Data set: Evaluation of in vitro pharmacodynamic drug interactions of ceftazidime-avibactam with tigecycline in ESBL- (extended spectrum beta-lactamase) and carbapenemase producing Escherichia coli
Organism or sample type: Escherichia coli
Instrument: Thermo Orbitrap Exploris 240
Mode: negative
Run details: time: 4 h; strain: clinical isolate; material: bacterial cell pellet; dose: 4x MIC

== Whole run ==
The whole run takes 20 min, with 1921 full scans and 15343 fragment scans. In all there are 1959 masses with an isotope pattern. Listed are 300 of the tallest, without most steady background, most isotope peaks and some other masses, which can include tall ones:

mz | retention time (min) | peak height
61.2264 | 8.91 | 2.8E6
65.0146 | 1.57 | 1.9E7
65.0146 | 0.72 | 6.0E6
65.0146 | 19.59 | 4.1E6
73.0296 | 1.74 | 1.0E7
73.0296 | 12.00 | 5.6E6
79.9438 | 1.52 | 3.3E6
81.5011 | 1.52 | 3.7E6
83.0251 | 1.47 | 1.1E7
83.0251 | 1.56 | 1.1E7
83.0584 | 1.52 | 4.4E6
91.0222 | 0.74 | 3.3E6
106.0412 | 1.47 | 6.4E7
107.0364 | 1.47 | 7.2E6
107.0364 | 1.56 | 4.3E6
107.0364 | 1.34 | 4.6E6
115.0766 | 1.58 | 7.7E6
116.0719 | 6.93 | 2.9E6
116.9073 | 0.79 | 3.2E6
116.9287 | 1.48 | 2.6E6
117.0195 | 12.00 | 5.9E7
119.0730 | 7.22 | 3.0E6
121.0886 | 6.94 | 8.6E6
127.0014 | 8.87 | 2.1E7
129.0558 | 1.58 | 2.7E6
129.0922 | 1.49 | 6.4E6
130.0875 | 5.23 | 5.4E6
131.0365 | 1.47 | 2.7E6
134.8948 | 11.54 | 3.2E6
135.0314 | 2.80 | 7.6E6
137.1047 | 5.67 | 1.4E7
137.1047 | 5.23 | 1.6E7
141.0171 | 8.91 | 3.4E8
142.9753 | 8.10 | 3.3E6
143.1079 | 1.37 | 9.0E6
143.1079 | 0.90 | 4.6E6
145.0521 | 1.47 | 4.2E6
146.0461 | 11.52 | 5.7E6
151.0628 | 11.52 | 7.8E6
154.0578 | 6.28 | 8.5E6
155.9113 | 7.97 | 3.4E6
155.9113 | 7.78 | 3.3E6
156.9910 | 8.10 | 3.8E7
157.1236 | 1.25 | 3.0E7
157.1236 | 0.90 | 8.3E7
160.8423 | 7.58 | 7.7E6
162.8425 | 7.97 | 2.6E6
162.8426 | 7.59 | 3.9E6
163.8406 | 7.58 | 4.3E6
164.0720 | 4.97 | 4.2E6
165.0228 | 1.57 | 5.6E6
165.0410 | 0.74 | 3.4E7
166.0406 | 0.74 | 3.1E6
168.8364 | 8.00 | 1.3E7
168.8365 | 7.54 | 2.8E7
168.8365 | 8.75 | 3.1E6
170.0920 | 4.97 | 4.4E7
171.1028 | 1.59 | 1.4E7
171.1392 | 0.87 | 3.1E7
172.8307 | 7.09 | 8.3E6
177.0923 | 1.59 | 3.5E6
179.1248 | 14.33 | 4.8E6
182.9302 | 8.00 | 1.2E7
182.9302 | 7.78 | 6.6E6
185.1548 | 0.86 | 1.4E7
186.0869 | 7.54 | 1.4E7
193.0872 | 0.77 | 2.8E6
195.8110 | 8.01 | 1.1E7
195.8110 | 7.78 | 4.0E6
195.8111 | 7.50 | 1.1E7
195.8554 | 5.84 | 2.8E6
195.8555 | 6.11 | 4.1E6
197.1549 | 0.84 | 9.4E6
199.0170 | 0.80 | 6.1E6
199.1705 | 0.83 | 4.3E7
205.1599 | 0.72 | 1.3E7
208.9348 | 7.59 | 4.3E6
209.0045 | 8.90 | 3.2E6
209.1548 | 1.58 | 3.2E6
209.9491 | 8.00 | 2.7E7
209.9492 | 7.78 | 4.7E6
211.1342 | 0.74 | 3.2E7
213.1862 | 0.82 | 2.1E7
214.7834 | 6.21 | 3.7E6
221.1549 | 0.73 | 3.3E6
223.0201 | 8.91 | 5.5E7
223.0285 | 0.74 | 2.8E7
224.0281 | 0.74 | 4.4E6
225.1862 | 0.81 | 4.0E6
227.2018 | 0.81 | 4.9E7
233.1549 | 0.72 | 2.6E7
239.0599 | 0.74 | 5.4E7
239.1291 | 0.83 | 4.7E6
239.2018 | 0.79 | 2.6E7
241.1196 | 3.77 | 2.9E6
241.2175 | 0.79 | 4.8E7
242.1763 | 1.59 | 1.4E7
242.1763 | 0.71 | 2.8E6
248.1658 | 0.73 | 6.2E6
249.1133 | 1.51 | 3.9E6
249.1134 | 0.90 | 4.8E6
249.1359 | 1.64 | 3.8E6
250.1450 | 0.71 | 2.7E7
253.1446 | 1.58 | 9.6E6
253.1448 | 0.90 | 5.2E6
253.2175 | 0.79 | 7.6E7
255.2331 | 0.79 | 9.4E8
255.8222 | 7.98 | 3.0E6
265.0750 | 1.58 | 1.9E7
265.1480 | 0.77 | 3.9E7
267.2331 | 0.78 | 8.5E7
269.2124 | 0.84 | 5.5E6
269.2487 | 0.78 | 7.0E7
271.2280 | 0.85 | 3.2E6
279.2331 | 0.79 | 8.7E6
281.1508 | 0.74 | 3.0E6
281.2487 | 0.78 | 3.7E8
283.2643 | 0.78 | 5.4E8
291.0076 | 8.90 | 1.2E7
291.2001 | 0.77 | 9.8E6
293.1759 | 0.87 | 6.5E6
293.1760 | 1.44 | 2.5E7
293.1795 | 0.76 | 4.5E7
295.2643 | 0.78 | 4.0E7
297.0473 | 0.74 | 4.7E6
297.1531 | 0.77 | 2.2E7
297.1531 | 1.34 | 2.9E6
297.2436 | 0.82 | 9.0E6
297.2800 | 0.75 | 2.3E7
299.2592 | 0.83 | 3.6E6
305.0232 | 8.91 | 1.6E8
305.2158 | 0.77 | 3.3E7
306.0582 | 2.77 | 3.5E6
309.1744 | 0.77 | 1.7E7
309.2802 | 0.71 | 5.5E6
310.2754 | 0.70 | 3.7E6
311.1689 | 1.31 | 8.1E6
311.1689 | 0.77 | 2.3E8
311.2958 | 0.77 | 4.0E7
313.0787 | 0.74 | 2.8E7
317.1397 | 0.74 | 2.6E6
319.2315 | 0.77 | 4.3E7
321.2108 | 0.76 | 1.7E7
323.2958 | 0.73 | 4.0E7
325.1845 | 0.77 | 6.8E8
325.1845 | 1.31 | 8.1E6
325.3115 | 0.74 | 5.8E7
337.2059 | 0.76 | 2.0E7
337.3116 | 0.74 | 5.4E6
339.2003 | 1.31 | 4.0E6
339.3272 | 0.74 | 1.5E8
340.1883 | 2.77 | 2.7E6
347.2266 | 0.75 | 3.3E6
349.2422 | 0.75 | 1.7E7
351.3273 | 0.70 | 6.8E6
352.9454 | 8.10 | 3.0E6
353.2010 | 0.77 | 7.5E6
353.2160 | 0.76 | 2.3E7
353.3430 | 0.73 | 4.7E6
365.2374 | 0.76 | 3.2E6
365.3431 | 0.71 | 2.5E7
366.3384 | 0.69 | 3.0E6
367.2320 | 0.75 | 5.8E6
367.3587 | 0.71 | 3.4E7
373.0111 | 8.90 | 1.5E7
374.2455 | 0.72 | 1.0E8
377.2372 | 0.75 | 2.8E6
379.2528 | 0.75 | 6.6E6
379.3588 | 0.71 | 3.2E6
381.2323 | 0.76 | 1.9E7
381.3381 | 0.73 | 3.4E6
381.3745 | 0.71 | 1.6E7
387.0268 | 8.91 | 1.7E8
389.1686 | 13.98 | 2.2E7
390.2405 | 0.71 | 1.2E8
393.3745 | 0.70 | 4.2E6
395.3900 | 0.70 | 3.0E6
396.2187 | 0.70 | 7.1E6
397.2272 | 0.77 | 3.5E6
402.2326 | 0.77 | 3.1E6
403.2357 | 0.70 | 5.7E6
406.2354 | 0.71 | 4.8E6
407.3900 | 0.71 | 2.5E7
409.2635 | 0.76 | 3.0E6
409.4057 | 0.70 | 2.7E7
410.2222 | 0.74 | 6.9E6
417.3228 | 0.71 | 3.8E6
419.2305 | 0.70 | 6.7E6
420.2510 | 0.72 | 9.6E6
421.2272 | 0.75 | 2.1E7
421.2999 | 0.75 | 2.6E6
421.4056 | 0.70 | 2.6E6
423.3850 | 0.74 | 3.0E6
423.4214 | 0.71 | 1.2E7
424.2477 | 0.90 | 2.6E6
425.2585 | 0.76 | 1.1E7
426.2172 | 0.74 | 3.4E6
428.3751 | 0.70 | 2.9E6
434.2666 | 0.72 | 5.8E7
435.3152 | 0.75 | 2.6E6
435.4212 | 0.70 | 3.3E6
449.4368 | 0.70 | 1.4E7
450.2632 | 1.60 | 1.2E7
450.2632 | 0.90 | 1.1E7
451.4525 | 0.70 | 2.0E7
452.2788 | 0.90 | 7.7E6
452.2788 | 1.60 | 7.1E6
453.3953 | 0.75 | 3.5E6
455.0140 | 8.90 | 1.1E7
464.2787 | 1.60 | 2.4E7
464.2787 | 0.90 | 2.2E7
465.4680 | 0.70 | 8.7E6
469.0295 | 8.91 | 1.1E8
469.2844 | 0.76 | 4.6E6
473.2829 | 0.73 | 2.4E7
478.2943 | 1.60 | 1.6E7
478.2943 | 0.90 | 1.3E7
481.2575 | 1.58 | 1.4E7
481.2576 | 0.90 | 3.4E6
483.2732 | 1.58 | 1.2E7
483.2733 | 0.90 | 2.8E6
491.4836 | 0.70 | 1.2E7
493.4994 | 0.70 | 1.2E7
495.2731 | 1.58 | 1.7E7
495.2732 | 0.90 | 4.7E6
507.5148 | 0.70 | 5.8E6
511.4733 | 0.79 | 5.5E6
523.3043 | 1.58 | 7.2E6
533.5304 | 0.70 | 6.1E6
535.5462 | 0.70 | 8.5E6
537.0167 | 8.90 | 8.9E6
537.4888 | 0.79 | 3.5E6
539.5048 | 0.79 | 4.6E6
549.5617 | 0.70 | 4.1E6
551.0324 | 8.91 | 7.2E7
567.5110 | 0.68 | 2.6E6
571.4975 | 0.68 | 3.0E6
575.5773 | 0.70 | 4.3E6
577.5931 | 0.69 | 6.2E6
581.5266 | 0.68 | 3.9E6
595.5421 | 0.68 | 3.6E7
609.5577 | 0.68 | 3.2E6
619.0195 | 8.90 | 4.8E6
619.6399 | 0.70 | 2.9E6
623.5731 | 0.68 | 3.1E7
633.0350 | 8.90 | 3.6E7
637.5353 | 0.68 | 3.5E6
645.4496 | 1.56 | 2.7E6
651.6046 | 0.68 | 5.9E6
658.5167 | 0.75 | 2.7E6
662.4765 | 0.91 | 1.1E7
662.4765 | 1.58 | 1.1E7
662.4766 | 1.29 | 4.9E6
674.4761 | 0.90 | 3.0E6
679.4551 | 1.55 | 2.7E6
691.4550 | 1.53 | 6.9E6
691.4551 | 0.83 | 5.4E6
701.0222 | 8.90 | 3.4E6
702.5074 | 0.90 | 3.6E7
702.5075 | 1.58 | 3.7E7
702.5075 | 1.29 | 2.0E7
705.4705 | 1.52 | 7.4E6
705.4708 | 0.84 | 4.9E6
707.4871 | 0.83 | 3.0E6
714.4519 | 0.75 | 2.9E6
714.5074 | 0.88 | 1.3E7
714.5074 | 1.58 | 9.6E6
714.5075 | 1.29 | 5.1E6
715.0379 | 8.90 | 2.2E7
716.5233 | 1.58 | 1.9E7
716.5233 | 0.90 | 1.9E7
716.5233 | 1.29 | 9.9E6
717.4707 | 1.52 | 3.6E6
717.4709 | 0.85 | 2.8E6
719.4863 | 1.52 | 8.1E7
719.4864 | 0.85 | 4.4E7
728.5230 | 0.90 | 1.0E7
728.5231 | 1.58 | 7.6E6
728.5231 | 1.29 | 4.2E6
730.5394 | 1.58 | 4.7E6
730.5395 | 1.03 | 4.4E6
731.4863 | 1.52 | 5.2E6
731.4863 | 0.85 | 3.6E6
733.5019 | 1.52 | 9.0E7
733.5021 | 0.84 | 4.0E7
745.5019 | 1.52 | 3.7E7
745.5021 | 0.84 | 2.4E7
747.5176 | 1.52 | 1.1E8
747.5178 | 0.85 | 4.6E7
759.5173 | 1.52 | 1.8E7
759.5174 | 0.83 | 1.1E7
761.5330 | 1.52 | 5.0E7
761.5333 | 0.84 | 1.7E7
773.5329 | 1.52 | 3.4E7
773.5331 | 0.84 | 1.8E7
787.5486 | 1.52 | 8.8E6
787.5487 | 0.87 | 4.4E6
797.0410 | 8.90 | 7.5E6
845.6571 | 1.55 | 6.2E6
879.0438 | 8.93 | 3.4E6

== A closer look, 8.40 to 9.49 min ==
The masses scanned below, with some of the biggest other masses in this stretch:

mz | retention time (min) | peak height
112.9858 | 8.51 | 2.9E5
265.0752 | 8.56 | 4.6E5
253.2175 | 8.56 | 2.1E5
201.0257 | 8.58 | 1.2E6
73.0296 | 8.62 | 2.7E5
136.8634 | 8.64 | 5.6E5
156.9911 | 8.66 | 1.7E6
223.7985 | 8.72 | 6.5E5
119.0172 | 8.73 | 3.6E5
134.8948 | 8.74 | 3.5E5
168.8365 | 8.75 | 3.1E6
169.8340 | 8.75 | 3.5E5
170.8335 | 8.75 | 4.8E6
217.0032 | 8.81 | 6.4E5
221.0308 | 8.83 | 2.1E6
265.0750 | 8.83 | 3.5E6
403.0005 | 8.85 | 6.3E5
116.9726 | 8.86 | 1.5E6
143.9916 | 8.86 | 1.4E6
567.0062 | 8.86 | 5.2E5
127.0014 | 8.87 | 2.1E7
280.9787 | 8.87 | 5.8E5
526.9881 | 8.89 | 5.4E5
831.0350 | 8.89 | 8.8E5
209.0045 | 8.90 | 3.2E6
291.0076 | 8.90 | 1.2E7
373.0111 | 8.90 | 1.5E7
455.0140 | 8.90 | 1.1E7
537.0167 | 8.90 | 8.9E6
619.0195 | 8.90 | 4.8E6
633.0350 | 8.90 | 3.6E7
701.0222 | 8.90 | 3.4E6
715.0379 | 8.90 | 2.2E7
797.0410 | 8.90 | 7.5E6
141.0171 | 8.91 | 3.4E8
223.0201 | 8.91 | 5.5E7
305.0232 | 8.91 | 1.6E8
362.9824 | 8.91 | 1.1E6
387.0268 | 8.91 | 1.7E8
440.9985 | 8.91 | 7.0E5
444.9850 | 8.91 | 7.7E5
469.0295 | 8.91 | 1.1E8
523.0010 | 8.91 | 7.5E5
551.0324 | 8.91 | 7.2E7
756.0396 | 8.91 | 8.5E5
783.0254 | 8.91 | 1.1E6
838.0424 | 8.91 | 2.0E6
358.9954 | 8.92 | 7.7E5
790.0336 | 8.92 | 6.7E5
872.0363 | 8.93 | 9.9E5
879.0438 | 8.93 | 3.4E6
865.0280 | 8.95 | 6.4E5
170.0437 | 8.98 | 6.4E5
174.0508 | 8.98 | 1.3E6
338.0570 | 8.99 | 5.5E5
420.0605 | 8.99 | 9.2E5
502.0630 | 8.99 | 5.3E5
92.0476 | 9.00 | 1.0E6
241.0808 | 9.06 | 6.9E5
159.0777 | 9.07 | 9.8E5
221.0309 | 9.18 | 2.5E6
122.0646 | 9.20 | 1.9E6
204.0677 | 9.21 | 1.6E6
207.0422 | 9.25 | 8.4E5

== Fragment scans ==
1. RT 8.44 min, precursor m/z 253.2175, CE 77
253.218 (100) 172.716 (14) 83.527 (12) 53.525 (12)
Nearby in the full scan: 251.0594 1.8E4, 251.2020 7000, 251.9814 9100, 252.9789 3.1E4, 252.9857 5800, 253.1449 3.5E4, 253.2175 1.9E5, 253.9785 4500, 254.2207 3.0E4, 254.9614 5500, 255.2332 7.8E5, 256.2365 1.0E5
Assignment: Composition C16H29O2-; not identified further. This scan alone may not settle the call.

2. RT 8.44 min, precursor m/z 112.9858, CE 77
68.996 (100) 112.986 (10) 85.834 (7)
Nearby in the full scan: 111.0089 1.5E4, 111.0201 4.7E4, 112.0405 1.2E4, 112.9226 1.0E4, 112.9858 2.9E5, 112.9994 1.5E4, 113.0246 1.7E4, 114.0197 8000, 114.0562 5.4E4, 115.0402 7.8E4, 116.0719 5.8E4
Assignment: Likely Trifluoroacetic acid, O=C(O)C(F)(F)F (C2HF3O2, [M-H]-). Class: Carboxylic acids and derivatives. This scan alone may not settle the call.
Ranked candidates for C2HF3O2 [M-H]-: Trifluoroacetic acid, O=C(O)C(F)(F)F, p=0.77 | not listed, p=0.23
Peaks: 112.986 C2F3O2- precursor | 68.996 CF3-

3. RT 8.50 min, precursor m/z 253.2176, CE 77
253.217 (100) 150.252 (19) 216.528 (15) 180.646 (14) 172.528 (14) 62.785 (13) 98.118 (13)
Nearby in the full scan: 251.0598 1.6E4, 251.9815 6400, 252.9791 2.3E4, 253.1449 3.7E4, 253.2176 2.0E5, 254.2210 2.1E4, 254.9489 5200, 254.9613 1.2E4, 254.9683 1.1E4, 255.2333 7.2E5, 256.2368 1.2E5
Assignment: Composition C16H29O2-; not identified further. This scan alone may not settle the call.

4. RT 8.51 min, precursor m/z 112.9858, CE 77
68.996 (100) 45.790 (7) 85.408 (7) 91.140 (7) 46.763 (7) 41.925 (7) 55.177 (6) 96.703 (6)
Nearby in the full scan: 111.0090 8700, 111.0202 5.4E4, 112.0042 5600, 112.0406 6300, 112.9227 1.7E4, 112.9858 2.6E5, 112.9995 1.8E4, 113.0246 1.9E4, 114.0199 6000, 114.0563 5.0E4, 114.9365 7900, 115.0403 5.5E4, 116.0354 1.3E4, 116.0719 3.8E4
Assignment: Likely Trifluoroacetic acid, O=C(O)C(F)(F)F (C2HF3O2, [M-H]-). Class: Carboxylic acids and derivatives. This scan alone may not settle the call.
Ranked candidates for C2HF3O2 [M-H]-: Trifluoroacetic acid, O=C(O)C(F)(F)F, p=0.78 | not listed, p=0.22
Peaks: 68.996 CF3-

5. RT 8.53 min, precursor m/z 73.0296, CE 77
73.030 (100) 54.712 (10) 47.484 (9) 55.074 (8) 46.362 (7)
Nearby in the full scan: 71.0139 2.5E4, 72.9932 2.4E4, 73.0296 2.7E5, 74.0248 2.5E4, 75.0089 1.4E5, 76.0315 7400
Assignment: Composition C3H5O2-; not identified further. This scan alone may not settle the call.

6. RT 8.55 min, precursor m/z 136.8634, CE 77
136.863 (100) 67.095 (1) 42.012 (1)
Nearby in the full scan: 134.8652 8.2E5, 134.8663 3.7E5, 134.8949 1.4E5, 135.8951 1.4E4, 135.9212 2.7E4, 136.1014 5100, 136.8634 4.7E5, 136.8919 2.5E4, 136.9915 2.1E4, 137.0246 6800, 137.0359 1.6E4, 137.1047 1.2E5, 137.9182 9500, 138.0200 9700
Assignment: Likely inorganic or metal-containing ion. This scan alone may not settle the call.

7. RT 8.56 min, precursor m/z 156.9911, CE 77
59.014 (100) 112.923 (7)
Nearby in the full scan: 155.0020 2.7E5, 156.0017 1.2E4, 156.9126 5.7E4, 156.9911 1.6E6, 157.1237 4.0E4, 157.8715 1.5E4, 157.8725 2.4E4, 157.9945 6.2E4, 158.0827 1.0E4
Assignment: Mass differences fit H3PO4 to 59.014.

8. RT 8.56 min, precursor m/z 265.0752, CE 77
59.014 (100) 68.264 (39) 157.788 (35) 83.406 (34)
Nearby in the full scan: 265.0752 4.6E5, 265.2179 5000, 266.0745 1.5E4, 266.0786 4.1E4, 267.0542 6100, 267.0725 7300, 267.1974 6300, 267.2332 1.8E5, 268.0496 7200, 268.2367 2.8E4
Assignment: Ion formula probably C10H17O6S-. This scan alone may not settle the call. Some main peaks are unassigned, so the spectrum may be mixed.

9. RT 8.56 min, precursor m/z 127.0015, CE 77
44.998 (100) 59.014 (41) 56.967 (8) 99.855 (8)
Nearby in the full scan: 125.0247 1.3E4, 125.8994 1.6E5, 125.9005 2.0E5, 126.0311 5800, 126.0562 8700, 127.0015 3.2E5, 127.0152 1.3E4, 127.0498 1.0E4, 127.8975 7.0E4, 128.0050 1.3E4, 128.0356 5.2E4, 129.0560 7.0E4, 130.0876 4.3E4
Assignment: Reads as salt cluster ion (C3H4O4Na-).

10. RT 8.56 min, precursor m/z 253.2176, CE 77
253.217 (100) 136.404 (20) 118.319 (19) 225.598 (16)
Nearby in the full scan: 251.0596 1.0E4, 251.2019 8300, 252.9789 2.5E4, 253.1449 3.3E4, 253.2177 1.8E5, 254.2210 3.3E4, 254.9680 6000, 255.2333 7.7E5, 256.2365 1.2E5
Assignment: Composition C16H29O2-; not identified further. This scan alone may not settle the call.

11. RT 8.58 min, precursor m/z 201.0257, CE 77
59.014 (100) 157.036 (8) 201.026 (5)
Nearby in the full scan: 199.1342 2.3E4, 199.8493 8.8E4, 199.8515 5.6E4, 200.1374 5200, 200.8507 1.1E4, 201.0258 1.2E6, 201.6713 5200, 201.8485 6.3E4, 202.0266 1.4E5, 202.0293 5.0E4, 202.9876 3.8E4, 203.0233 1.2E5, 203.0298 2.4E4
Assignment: Candidate ion formulas, none certain: C5H13O4S2-, score 0.11.

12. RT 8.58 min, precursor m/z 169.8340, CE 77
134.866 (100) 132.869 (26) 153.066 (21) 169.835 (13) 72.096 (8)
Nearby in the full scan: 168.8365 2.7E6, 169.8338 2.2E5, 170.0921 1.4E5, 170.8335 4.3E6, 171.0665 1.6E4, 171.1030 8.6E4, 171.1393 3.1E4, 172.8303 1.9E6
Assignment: Likely inorganic or metal-containing ion.

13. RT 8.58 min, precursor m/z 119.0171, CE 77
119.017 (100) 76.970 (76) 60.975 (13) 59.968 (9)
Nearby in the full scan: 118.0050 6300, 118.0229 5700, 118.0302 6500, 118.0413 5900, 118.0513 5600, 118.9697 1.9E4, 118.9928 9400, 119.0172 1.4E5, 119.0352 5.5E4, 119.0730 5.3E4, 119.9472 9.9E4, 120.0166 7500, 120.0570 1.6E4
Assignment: Ion formula probably C4H7O2S-. The spectrum may be mixed.
Peaks: 119.017 C4H7O2S- precursor | 76.970 CHO2S- | 60.975 CHOS-

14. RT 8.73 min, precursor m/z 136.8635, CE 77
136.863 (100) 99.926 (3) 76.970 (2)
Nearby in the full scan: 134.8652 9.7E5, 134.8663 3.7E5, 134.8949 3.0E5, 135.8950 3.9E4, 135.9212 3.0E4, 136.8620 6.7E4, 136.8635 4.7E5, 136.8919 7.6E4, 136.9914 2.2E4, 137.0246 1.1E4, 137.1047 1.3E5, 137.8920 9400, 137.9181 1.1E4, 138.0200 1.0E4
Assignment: Likely inorganic or metal-containing ion. This scan alone may not settle the call.

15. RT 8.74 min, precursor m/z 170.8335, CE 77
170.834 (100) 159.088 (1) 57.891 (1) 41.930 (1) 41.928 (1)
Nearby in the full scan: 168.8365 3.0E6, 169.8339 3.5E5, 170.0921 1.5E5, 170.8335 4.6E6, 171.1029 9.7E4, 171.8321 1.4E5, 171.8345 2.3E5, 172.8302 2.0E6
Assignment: Likely inorganic or metal-containing ion.

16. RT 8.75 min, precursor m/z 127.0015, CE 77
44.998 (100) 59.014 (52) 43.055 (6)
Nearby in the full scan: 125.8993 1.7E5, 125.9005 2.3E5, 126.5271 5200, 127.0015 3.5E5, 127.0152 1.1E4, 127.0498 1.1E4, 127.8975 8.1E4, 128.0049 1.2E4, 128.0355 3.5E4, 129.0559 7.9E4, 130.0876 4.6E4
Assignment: Reads as salt cluster ion (C3H4O4Na-).

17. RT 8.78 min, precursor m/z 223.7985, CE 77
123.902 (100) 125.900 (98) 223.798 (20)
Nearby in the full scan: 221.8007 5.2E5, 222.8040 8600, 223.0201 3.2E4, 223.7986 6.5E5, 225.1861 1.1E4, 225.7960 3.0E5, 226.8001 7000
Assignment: Likely inorganic or metal-containing ion.

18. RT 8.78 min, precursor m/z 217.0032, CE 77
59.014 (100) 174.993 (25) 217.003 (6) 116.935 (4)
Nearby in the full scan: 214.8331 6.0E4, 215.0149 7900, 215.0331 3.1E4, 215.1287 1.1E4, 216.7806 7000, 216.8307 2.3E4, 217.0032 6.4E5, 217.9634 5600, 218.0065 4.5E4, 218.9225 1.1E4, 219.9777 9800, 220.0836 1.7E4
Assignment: Mass differences fit C2H2O to 174.993. Candidate ion formulas, none certain: C4H11O6P2-, score 0.37.

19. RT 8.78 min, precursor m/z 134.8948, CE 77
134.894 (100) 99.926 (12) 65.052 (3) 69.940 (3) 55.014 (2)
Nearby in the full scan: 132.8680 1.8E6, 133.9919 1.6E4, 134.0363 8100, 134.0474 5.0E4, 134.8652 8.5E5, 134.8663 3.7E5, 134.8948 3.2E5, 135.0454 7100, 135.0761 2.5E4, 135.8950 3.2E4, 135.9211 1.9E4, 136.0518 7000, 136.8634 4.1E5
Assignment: Likely inorganic or metal-containing ion. The spectrum may be mixed.

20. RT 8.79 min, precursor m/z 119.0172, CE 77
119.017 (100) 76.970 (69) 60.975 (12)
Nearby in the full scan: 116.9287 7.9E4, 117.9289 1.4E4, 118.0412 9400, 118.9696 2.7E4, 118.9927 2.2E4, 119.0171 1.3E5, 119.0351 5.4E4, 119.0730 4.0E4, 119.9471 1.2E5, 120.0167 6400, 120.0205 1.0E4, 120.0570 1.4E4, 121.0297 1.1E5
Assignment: Ion formula probably C4H7O2S-. Class: Sulfonyls. The spectrum may be mixed.
Peaks: 119.017 C4H7O2S- precursor | 76.970 CHO2S- | 60.975 CHOS-

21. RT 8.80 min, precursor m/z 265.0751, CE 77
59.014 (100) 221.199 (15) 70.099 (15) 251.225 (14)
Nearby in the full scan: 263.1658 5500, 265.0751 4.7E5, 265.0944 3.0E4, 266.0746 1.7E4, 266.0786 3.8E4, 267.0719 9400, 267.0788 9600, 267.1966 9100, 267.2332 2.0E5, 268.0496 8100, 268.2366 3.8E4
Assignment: Ion formula probably C10H17O6S-.
Peaks: 59.014 C2H3O2-

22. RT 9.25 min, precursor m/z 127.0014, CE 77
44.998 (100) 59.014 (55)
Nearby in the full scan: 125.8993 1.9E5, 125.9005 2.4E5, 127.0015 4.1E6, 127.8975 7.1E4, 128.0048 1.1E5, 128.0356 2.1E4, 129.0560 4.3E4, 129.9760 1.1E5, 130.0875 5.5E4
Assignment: Reads as salt cluster ion (C3H4O4Na-).

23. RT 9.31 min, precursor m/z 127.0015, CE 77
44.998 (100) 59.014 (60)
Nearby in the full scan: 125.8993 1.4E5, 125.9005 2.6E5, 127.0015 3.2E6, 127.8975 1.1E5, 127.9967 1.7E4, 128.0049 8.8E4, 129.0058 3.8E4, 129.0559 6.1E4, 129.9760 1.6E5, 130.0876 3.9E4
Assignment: Reads as salt cluster ion (C3H4O4Na-).

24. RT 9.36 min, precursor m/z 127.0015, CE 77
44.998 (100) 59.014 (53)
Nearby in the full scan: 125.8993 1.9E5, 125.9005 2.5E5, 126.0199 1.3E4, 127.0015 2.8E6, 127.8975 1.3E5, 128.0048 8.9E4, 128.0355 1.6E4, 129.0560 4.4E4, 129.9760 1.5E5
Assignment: Reads as salt cluster ion (C3H4O4Na-).

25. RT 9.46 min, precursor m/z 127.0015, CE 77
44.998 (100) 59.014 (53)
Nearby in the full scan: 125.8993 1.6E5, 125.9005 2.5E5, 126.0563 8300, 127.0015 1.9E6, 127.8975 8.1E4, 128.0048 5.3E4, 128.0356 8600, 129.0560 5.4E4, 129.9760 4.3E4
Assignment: Reads as salt cluster ion (C3H4O4Na-). This scan alone may not settle the call.

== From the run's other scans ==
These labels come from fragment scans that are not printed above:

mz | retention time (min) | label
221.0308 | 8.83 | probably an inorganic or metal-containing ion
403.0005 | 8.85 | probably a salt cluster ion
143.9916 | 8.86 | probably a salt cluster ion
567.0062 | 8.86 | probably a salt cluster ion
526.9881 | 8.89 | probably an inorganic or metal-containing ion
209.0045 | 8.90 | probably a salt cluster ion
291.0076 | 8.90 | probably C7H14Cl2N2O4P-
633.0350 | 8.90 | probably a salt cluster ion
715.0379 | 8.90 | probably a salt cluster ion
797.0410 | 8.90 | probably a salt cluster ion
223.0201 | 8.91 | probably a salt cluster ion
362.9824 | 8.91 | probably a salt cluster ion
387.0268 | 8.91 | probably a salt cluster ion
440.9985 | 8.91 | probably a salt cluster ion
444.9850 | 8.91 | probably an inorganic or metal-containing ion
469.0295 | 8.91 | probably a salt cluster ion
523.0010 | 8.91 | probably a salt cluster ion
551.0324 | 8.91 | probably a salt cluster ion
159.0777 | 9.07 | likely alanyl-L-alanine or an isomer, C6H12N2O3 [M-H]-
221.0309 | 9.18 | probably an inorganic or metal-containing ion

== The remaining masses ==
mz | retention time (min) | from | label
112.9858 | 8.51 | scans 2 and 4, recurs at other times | likely Trifluoroacetic acid, C2HF3O2 [M-H]-, usually a lab contaminant (perhaps background, or a peak's tail)
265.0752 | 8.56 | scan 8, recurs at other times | tentatively C10H17O6S- (the spectrum may be mixed) (perhaps background, or a peak's tail)
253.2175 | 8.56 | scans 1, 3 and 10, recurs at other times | probably C16H29O2- (perhaps background, or a peak's tail)
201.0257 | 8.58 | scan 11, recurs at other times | unassigned (perhaps background, or a peak's tail)
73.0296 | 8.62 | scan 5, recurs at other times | probably C3H5O2- (perhaps background, or a peak's tail)
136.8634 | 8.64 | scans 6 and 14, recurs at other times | probably an inorganic or metal-containing ion (perhaps background, or a peak's tail)
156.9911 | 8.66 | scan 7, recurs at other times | unassigned (perhaps background, or a peak's tail)
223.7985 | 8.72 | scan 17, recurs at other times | probably an inorganic or metal-containing ion (perhaps background, or a peak's tail)
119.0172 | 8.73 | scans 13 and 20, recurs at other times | tentatively C4H7O2S- (the spectrum may be mixed) (perhaps background, or a peak's tail)
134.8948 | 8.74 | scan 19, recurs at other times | probably an inorganic or metal-containing ion (perhaps background, or a peak's tail)
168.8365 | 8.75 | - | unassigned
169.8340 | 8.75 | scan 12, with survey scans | probably an isotope peak of 167.8370
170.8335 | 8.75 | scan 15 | probably an inorganic or metal-containing ion
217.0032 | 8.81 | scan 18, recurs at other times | unassigned (perhaps background, or a peak's tail)
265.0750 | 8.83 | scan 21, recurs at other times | tentatively C10H17O6S- (perhaps background, or a peak's tail)
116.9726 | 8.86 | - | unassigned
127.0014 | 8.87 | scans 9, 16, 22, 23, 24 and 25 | probably a salt cluster ion
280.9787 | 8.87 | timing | probably [M+Cl]- of the molecule that gives 291.0076 (C6H13Cl2N2O2P)
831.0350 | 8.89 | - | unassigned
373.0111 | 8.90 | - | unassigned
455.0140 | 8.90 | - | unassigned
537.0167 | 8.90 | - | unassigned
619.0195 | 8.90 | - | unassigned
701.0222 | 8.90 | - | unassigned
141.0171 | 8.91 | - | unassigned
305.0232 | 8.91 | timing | probably [M+CH3COO]- of the molecule that gives 291.0076 (C6H13Cl2N2O2P)
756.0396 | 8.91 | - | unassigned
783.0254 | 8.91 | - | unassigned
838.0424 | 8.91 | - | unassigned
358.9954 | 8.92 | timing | probably [M+HCOO+HCOONa]- of the molecule that gives 291.0076 (C6H13Cl2N2O2P)
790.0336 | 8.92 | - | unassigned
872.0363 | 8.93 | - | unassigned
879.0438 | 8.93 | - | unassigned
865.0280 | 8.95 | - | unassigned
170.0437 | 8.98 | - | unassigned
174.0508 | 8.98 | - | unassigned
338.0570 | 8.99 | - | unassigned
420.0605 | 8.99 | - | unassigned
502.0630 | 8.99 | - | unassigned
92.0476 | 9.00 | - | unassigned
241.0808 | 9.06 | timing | probably [M-H+CH3COONa]- of the molecule that gives 159.0777 (likely alanyl-L-alanine or an isomer)
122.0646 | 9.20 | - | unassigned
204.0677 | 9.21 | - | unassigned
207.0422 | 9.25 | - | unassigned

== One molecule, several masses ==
- At 8.90 min, 4 masses probably come from one molecule, C6H13Cl2N2O2P: 291.0076 [M+HCOO]-, 305.0232 [M+CH3COO]-, 280.9787 [M+Cl]- and 358.9954 [M+HCOO+HCOONa]-.
- At 9.07 min, 2 masses probably come from one molecule, likely alanyl-L-alanine or an isomer (C6H12N2O3): 159.0777 [M-H]- and 241.0808 [M-H+CH3COONa]-.